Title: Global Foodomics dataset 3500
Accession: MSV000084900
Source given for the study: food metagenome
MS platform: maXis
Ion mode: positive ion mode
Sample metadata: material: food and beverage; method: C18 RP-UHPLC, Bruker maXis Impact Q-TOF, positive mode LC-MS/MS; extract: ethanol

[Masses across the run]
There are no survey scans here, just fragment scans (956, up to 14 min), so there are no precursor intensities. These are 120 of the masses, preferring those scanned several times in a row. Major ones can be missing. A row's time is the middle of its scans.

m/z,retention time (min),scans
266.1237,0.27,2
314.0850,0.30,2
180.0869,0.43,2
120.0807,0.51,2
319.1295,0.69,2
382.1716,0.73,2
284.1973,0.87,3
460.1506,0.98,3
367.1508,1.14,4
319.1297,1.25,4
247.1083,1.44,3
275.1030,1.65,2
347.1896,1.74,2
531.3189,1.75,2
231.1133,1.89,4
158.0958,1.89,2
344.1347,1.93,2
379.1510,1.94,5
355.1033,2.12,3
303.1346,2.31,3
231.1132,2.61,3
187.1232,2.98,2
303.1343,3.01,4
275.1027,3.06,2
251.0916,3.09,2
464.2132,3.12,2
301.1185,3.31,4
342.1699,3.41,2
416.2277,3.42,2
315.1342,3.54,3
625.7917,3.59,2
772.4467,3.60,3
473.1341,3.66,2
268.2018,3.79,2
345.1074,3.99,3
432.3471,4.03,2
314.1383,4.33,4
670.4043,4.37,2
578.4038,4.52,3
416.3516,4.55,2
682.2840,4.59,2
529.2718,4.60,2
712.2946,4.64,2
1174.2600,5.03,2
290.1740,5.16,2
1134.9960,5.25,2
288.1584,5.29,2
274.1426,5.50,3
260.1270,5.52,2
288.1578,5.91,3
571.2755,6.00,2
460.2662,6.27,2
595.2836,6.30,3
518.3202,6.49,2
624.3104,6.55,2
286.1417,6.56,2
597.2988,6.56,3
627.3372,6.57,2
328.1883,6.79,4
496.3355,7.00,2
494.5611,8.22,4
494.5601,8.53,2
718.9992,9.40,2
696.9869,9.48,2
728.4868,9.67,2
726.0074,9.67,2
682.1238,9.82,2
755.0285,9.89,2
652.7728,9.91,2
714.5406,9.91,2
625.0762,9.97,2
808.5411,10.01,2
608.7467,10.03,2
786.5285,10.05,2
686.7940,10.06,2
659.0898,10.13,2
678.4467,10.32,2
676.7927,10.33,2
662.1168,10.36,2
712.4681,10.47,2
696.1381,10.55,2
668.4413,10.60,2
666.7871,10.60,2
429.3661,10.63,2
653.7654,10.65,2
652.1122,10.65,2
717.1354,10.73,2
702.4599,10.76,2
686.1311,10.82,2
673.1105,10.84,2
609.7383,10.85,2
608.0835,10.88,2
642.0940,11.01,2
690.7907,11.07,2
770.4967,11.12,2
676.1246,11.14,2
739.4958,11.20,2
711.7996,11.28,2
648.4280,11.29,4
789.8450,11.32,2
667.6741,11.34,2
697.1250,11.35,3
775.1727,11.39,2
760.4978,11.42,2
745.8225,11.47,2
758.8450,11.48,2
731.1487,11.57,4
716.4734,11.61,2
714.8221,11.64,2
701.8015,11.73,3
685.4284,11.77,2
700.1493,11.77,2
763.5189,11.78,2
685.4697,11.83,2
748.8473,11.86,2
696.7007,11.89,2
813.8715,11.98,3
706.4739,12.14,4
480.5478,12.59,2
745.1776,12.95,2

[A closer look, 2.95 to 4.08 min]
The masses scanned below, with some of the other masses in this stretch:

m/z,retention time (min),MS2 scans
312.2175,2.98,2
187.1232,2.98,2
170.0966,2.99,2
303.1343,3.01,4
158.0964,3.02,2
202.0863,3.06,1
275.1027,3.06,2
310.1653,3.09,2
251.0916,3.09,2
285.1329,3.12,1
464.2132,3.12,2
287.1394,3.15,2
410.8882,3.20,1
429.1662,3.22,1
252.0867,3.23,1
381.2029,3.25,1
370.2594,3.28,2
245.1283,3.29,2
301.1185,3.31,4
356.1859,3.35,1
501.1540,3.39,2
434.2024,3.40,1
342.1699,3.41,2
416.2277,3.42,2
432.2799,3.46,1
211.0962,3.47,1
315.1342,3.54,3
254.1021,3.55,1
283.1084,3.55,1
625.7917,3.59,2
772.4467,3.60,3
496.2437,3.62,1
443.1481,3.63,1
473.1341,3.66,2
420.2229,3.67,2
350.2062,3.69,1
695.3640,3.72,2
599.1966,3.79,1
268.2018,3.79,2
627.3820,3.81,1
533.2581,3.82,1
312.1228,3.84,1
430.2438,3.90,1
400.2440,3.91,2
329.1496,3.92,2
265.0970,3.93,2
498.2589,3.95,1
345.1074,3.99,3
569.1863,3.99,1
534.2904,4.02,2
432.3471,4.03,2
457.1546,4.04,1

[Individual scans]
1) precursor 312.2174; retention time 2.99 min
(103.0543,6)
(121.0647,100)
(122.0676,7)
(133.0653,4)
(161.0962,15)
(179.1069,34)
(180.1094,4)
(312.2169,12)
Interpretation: Tentative composition C17H30NO4+. Estimated probability 0.66.
Assigned peaks:
312.2169 C17H30NO4+ (precursor)
179.1069 C11H15O2+
161.0962 C11H13O+
121.0647 C8H9O+
103.0543 C8H7+

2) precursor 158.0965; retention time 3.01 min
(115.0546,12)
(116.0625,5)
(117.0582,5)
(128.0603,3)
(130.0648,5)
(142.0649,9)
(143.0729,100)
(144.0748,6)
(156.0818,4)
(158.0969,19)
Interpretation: Likely formula C11H11N ([M+H]+, ion C11H12N+). Estimated probability 0.79.
Assigned peaks:
158.0969 C11H12N+ (precursor)
142.0649 C10H8N+ (CH4 lost)
130.0648 C9H8N+ (C2H4 lost)
115.0546 C9H7+ (C2H5N lost)

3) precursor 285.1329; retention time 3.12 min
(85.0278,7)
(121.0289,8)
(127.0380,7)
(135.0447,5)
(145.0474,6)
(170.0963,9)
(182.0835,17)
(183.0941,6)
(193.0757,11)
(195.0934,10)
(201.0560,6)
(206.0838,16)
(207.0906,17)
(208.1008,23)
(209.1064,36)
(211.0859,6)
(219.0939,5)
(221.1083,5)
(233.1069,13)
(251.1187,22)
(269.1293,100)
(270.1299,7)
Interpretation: Tentative composition C14H21O6+. This scan alone may not settle the call. Some main peaks are unassigned, so the spectrum may be mixed.

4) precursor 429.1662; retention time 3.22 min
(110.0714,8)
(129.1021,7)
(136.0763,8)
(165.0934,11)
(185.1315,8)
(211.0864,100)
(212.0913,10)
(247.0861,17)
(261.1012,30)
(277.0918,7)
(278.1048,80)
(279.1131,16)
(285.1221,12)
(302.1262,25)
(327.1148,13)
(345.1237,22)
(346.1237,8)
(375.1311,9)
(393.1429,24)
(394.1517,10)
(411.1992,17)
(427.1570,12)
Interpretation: Tentative composition C20H26N2NaO7+. Another ion of the same compound would help confirm this. Estimated probability 0.69.
Assigned peaks:
247.0861 C14H12N2NaO+
211.0864 C13H11N2O+
136.0763 C8H10NO+
129.1021 C6H13N2O+

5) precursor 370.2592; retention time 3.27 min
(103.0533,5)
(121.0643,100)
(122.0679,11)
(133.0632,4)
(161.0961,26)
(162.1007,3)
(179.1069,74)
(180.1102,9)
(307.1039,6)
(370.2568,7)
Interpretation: Tentative composition C20H36NO5+. Estimated probability 0.62.
Assigned peaks:
370.2568 C20H36NO5+ (precursor)
179.1069 C11H15O2+
161.0961 C11H13O+
121.0643 C8H9O+
103.0533 C8H7+

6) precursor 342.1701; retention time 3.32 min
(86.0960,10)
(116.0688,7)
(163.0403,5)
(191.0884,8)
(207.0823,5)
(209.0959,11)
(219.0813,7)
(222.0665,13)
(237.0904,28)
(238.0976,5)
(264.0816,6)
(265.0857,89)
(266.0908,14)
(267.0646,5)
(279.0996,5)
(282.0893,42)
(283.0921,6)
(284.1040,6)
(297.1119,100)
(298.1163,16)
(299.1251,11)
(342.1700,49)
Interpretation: Ion formula C20H24NO4+; adduct and structure open. Estimated probability 1.00.
Assigned peaks:
342.1700 C20H24NO4+ (precursor)
299.1251 C18H19O4+ (C2H5N lost)
297.1119 C18H17O4+ (C2H7N lost)
279.0996 C18H15O3+
265.0857 C17H13O3+
237.0904 C16H13O2+
209.0959 C15H13O+
207.0823 C15H11O+
163.0403 C9H7O3+
116.0688 C5H10NO2+
86.0960 C5H12N+

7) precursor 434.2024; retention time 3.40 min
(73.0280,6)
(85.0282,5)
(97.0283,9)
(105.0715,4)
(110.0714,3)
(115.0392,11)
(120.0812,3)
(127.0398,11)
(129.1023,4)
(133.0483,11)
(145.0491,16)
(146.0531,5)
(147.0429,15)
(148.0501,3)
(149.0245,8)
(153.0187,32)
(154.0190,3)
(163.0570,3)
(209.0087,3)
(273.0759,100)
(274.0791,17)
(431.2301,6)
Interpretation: Ion formula C19H32NO10+; adduct and structure open.

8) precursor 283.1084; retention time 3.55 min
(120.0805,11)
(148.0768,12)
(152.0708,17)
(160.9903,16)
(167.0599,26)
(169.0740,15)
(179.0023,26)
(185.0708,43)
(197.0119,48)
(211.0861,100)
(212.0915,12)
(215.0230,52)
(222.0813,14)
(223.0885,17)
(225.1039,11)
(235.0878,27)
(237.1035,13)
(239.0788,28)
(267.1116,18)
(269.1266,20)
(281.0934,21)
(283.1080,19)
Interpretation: Likely formula C16H14N2O3 ([M+H]+, ion C16H15N2O3+). This scan alone may not settle the call. Estimated probability 0.71.
Assigned peaks:
283.1080 C16H15N2O3+ (precursor)
239.0788 C14H11N2O2+ (C2H4O lost)
237.1035 C15H13N2O+ (CH2O2 lost)
235.0878 C15H11N2O+ (CH4O2 lost)
225.1039 C14H13N2O+ (C2H2O2 lost)
223.0885 C14H11N2O+ (C2H4O2 lost)
211.0861 C13H11N2O+ (C3H4O2 lost)
185.0708 C11H9N2O+ (C5H6O2 lost)
169.0740 C11H9N2+
167.0599 C11H7N2+
152.0708 C8H10NO2+
148.0768 C9H10NO+
120.0805 C8H10N+

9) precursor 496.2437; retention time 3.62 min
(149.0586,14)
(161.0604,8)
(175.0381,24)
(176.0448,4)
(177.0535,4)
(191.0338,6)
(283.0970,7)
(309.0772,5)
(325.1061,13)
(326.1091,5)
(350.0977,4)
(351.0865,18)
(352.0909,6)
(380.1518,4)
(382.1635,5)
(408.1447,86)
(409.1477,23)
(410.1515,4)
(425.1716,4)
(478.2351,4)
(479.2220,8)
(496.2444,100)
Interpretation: Likely formula C27H33N3O6 ([M+H]+, ion C27H34N3O6+). Estimated probability 0.77.
Assigned peaks:
496.2444 C27H34N3O6+ (precursor)
479.2220 C27H31N2O6+ (NH3 lost)
478.2351 C27H32N3O5+ (H2O lost)
425.1716 C23H25N2O6+ (C4H9N lost)
408.1447 C23H22NO6+ (C4H12N2 lost)
382.1635 C22H24NO5+
351.0865 C20H15O6+
350.0977 C20H16NO5+
325.1061 C19H17O5+
309.0772 C18H13O5+
283.0970 C17H15O4+
191.0338 C10H7O4+
177.0535 C10H9O3+
176.0448 C8H6N3O2+
175.0381 C10H7O3+
161.0604 C10H9O2+
149.0586 C9H9O2+
Candidates for C27H33N3O6 [M+H]+, with the chance of each:
COc1ccc2cc1Oc1cc(cc(OC)c1O)C=CC(=O)NCCCCNCCCNC(=O)C=C2: 0.07
COc1cc2cc(OC)c1C=CC(=O)NCCCCNCCCNC(=O)C=Cc1ccc(O)c(c1)O2: 0.04
COc1cc2ccc1Oc1cc(cc(OC)c1O)C=CC(=O)NCCCCNCCCNC(=O)C=C2 (in silico): 0.04
not listed: 0.85

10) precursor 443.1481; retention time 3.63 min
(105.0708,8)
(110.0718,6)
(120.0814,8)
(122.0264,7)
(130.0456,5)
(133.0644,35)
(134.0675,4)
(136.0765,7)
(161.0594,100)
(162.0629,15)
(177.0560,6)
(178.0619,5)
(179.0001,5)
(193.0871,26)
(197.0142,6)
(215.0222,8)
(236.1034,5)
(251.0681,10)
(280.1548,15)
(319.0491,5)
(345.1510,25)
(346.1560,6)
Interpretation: Likely formula C19H26N2O8S ([M+H]+, ion C19H27N2O8S+). Estimated probability 0.82.
Assigned peaks:
319.0491 C12H15O8S+
280.1548 C15H22NO4+
179.0001 C5H7O5S+
161.0594 C10H9O2+
136.0765 C8H10NO+
133.0644 C9H9O+
122.0264 C3H8NO2S+
120.0814 C8H10N+
105.0708 C8H9+
Candidates for C19H26N2O8S [M+H]+, with the chance of each:
N-gamma-glutamyl-S-sinapyl-cysteine, COc1cc(C=CCSCC(NC(=O)CCC(N)C(=O)O)C(=O)O)cc(OC)c1O: 0.27
not listed: 0.73

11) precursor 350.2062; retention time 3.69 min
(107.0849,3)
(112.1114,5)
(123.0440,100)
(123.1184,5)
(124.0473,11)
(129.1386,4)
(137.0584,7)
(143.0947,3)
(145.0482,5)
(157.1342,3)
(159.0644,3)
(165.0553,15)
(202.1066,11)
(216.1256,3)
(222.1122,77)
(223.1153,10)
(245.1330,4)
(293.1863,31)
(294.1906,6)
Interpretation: [M+H]+ of C18H27N3O4; a weak lead is Ile-Ala-Phe, CCC(C)C(N)C(=O)NC(C)C(=O)NC(Cc1ccccc1)C(=O)O or something close to it. This scan alone may not settle the call. Estimated probability 0.60.
Assigned peaks:
293.1863 C16H25N2O3+ (C2H3NO lost)
222.1122 C12H16NO3+
202.1066 C9H16NO4+
165.0553 C9H9O3+
145.0482 C6H9O4+
137.0584 C8H9O2+
123.1184 C9H15+
123.0440 C7H7O2+
112.1114 C7H14N+

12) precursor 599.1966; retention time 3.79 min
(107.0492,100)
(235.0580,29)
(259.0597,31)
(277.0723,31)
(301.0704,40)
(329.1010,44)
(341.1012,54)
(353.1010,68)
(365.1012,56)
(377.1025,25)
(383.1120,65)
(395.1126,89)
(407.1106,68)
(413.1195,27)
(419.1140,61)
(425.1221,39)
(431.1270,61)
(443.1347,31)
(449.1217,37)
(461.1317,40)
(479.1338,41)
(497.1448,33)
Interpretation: Likely Phloretin + C-Hex, C-Hex, O=C(CCc1ccc(O)cc1)c1c(O)c(C2OC(CO)C(O)C(O)C2O)c(O)c(C2OC(CO)C(O)C(O)C2O)c1O (C27H34O15, [M+H]+). Estimated probability 0.76. Class: Linear 1,3-diarylpropanoids.
Assigned peaks:
461.1317 C19H25O13+
449.1217 C25H21O8+
443.1347 C16H27O14+
377.1025 C15H21O11+
341.1012 C19H17O6+
329.1010 C18H17O6+
301.0704 C16H13O6+
277.0723 C14H13O6+
259.0597 C14H11O5+
235.0580 C12H11O5+
107.0492 C7H7O+ hydroxybenzyl
Candidates for C27H34O15 [M+H]+, with the chance of each:
Phloretin + C-Hex, C-Hex, O=C(CCc1ccc(O)cc1)c1c(O)c(C2OC(CO)C(O)C(O)C2O)c(O)c(C2OC(CO)C(O)C(O)C2O)c1O: 0.76
O=C(CCc1cc(C2OC(CO)C(O)C(O)C2O)c(O)c(C2OC(CO)C(O)C(O)C2O)c1)c1c(O)cc(O)cc1O: 0.04
not listed: 0.20

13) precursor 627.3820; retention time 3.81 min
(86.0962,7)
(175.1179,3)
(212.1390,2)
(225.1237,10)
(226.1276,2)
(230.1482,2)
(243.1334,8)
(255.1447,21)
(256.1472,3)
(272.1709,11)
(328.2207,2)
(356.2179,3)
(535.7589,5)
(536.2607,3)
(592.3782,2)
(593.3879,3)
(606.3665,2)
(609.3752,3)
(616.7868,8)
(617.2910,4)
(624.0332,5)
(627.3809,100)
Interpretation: Likely formula C28H50N8O8 ([M+H]+, ion C28H51N8O8+). Estimated probability 0.80.
Assigned peaks:
627.3809 C28H51N8O8+ (precursor)
609.3752 C28H49N8O7+ (H2O lost)
272.1709 C11H22N5O3+
230.1482 C10H20N3O3+
225.1237 C11H17N2O3+
212.1390 C10H18N3O2+
175.1179 C6H15N4O2+
86.0962 C5H12N+

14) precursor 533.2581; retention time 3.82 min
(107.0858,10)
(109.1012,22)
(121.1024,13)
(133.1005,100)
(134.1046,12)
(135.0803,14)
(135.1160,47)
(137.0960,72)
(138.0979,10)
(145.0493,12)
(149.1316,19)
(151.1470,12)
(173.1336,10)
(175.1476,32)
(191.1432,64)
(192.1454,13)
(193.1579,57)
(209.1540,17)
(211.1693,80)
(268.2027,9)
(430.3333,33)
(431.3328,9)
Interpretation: Likely formula C25H40O12 ([M+H]+, ion C25H41O12+). Estimated probability 0.87.
Assigned peaks:
211.1693 C13H23O2+
209.1540 C13H21O2+
193.1579 C13H21O+
191.1432 C13H19O+
175.1476 C13H19+
173.1336 C13H17+
151.1470 C11H19+
149.1316 C11H17+
145.0493 C6H9O4+
137.0960 C9H13O+
135.1160 C10H15+
135.0803 C9H11O+
133.1005 C10H13+
121.1024 C9H13+
109.1012 C8H13+
107.0858 C8H11+

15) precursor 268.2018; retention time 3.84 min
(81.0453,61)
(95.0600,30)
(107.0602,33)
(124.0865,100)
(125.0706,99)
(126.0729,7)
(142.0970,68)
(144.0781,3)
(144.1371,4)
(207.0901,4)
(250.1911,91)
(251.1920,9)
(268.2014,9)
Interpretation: Tentatively CCCCCCCC(=O)NC(CO)Cc1cnc[nH]1 (C14H25N3O2, [M+H]+). Estimated probability 0.64.
Assigned peaks:
268.2014 C14H26N3O2+ (precursor)
250.1911 C14H24N3O+ (H2O lost)
142.0970 C6H12N3O+
125.0706 C6H9N2O+
124.0865 C6H10N3+
107.0602 C6H7N2+
95.0600 C5H7N2+
81.0453 C4H5N2+
Candidates for C14H25N3O2 [M+H]+, with the chance of each:
CCCCCCCC(=O)NC(CO)Cc1cnc[nH]1: 0.64
not listed: 0.36

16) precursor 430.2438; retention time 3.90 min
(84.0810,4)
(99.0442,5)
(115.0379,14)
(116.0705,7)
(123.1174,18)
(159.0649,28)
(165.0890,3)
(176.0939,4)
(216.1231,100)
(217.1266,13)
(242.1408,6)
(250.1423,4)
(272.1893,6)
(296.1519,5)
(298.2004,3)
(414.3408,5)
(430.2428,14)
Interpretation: Likely COC(=O)CCC(=O)OCCN1C(C)(C)CC(OC(=O)CCC(=O)OC)CC1(C)C (C21H35NO8, [M+H]+). Estimated probability 0.76.
Assigned peaks:
430.2428 C21H36NO8+ (precursor)
296.1519 C15H22NO5+
250.1423 C14H20NO3+
242.1408 C12H20NO4+
216.1231 C10H18NO4+
159.0649 C7H11O4+ from *CCOC(=O)CCC(=O)OC
123.1174 C9H15+
116.0705 C5H10NO2+
115.0379 C5H7O3+ from *C(=O)CCC(=O)OC
99.0442 C5H7O2+
84.0810 C5H10N+ tetrahydropyridinium (piperidine type)
Candidates for C21H35NO8 [M+H]+, with the chance of each:
COC(=O)CCC(=O)OCCN1C(C)(C)CC(OC(=O)CCC(=O)OC)CC1(C)C: 0.76
not listed: 0.24

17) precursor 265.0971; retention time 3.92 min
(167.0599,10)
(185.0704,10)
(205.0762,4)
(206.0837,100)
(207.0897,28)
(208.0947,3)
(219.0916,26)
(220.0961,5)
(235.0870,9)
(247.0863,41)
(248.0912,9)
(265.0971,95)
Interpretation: Likely Perlolyrine, OCc1ccc(-c2nccc3c2[nH]c2ccccc23)o1 (C16H12N2O2, [M+H]+). Estimated probability 0.74.
Assigned peaks:
265.0971 C16H13N2O2+ (precursor)
247.0863 C16H11N2O+ (H2O lost)
235.0870 C15H11N2O+ (CH2O lost)
219.0916 C15H11N2+ (CH2O2 lost)
185.0704 C11H9N2O+ (C5H4O lost)
167.0599 C11H7N2+ from *c1nccc2c1[nH]c1ccccc12
Candidates for C16H12N2O2 [M+H]+, with the chance of each:
Perlolyrine, OCc1ccc(-c2nccc3c2[nH]c2ccccc23)o1: 0.74
not listed: 0.26

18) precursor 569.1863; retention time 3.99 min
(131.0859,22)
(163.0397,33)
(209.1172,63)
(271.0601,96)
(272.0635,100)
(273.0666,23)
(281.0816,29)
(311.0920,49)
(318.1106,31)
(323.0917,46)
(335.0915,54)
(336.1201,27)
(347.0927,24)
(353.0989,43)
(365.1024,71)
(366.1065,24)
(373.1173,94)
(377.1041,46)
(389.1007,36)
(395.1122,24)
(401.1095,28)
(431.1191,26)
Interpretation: Likely formula C26H32O14 ([M+H]+, ion C26H33O14+). Estimated probability 0.87. Class: Flavonoids. This scan alone may not settle the call.
Assigned peaks:
431.1191 C18H23O12+
401.1095 C17H21O11+
389.1007 C23H17O6+
377.1041 C15H21O11+
347.0927 C14H19O10+
311.0920 C18H15O5+
281.0816 C17H13O4+
271.0601 C15H11O5+
209.1172 C12H17O3+
163.0397 C9H7O3+
131.0859 C10H11+
Candidates for C26H32O14 [M+H]+, with the chance of each:
O=C(CCc1ccc(O)cc1)c1c(O)cc(O)cc1OC1OC(COC2OCC(O)C(O)C2O)C(O)C(O)C1O: 0.25
Phloretin xylosyl-galactoside, O=C(CCc1ccc(O)cc1)c1c(O)cc(O)cc1OC1OC(CO)C(O)C(O)C1OC1OC(CO)C(O)C1O: 0.03
not listed: 0.72

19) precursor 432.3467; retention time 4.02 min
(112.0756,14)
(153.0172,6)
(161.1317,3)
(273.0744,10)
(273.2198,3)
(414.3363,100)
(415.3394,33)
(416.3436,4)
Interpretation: [M+H]+ of C27H45NO3; a weak lead is CC1CNC2C(C)C3C(CC4C5CCC6CC(O)CCC6(C)C5CCC43C)OC2(O)C1 or something close to it. Estimated probability 0.51.
Assigned peaks:
414.3363 C27H44NO2+ (H2O lost)
112.0756 C6H10NO+
Candidates for C27H45NO3 [M+H]+, with the chance of each:
CC1CNC2C(C)C3C(CC4C5CCC6CC(O)CCC6(C)C5CCC43C)OC2(O)C1: 0.35
CC1CNC2(CC1O)OC1CC3C4CCC5CC(O)CCC5(C)C4CCC3(C)C1C2C: 0.06
Peimine, CC1CCC2N(C1)CC1C3CC4C(CC(O)C5CC(O)CCC54C)C3CCC1C2(C)O: 0.03
not listed: 0.56

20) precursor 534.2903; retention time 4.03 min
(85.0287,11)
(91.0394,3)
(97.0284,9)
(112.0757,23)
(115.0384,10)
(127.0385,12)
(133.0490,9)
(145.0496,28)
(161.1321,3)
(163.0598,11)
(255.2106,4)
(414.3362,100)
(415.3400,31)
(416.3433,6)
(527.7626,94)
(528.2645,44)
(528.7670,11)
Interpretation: Tentative composition C25H44NO11+. Some main peaks are unassigned, so the spectrum may be mixed.

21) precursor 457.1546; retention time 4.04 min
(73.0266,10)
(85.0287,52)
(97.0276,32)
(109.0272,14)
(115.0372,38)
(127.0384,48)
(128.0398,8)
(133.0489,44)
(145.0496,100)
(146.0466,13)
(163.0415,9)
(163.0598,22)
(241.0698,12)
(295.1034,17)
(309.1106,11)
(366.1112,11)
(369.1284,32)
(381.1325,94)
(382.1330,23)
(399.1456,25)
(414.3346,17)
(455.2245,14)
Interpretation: Tentative composition C17H29O14+. Estimated probability 0.80.
Assigned peaks:
399.1456 C15H27O12+ (C2H2O2 lost)
295.1034 C11H19O9+
241.0698 C11H13O6+
163.0598 C6H11O5+
145.0496 C6H9O4+
133.0489 C5H9O4+
127.0384 C6H7O3+
115.0372 C5H7O3+
109.0272 C6H5O2+
97.0276 C5H5O2+
85.0287 C4H5O2+
73.0266 C3H5O2+

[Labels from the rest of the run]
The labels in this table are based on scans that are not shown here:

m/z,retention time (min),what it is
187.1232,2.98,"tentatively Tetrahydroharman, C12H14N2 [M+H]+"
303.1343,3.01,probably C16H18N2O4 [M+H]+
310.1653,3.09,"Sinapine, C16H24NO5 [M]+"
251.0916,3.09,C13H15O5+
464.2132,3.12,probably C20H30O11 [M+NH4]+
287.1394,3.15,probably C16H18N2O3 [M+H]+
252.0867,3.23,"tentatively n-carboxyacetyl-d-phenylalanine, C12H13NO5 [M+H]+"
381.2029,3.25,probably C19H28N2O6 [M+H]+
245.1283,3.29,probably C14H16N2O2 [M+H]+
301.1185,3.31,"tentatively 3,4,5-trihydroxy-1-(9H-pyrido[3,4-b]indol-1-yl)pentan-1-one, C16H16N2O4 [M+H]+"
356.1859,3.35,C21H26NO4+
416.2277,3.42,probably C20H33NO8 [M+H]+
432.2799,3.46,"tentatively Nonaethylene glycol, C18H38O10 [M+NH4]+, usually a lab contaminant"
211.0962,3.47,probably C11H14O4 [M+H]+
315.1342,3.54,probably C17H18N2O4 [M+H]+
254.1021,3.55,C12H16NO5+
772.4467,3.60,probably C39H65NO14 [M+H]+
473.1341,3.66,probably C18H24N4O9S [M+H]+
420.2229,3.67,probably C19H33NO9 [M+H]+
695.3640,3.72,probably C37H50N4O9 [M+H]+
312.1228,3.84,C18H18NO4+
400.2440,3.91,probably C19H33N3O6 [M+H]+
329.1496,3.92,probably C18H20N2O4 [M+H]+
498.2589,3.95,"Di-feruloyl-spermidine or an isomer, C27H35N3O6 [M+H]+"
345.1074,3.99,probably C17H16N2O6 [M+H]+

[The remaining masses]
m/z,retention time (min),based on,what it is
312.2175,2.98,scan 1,tentatively C17H30NO4+
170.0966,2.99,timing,probably [M+H-NH3]+ of the molecule that gives 187.1232 (tentatively Tetrahydroharman)
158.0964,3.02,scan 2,probably C11H11N [M+H]+
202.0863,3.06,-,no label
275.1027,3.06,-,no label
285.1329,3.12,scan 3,tentatively C14H21O6+ (the spectrum may be mixed)
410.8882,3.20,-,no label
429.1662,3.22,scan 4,tentatively C20H26N2NaO7+
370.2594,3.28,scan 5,tentatively C20H36NO5+
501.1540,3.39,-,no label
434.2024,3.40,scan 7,probably C19H32NO10+
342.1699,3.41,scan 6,C20H24NO4+
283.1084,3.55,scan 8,probably C16H14N2O3 [M+H]+
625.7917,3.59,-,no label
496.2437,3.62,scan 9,probably C27H33N3O6 [M+H]+
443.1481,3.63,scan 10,probably C19H26N2O8S [M+H]+
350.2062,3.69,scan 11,"tentatively Ile-Ala-Phe or an isomer, C18H27N3O4 [M+H]+"
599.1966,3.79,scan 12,"likely Phloretin + C-Hex, C-Hex, C27H34O15 [M+H]+"
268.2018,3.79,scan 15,"tentatively CCCCCCCC(=O)NC(CO)Cc1cnc[nH]1, C14H25N3O2 [M+H]+"
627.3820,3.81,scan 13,probably C28H50N8O8 [M+H]+
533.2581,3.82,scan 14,probably C25H40O12 [M+H]+
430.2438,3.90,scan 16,"likely COC(=O)CCC(=O)OCCN1C(C)(C)CC(OC(=O)CCC(=O)OC)CC1(C)C, C21H35NO8 [M+H]+, usually a lab contaminant"
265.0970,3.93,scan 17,"likely Perlolyrine, C16H12N2O2 [M+H]+"
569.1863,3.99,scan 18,probably C26H32O14 [M+H]+
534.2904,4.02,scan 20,tentatively C25H44NO11+ (the spectrum may be mixed)
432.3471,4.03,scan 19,"tentatively CC1CNC2C(C)C3C(CC4C5CCC6CC(O)CCC6(C)C5CCC43C)OC2(O)C1 or an isomer, C27H45NO3 [M+H]+"
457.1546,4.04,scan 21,tentatively C17H29O14+

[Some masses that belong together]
- At 2.98 min, 2 masses probably come from one molecule, tentatively Tetrahydroharman (C12H14N2): 187.1232 [M+H]+ and 170.0966 [M+H-NH3]+.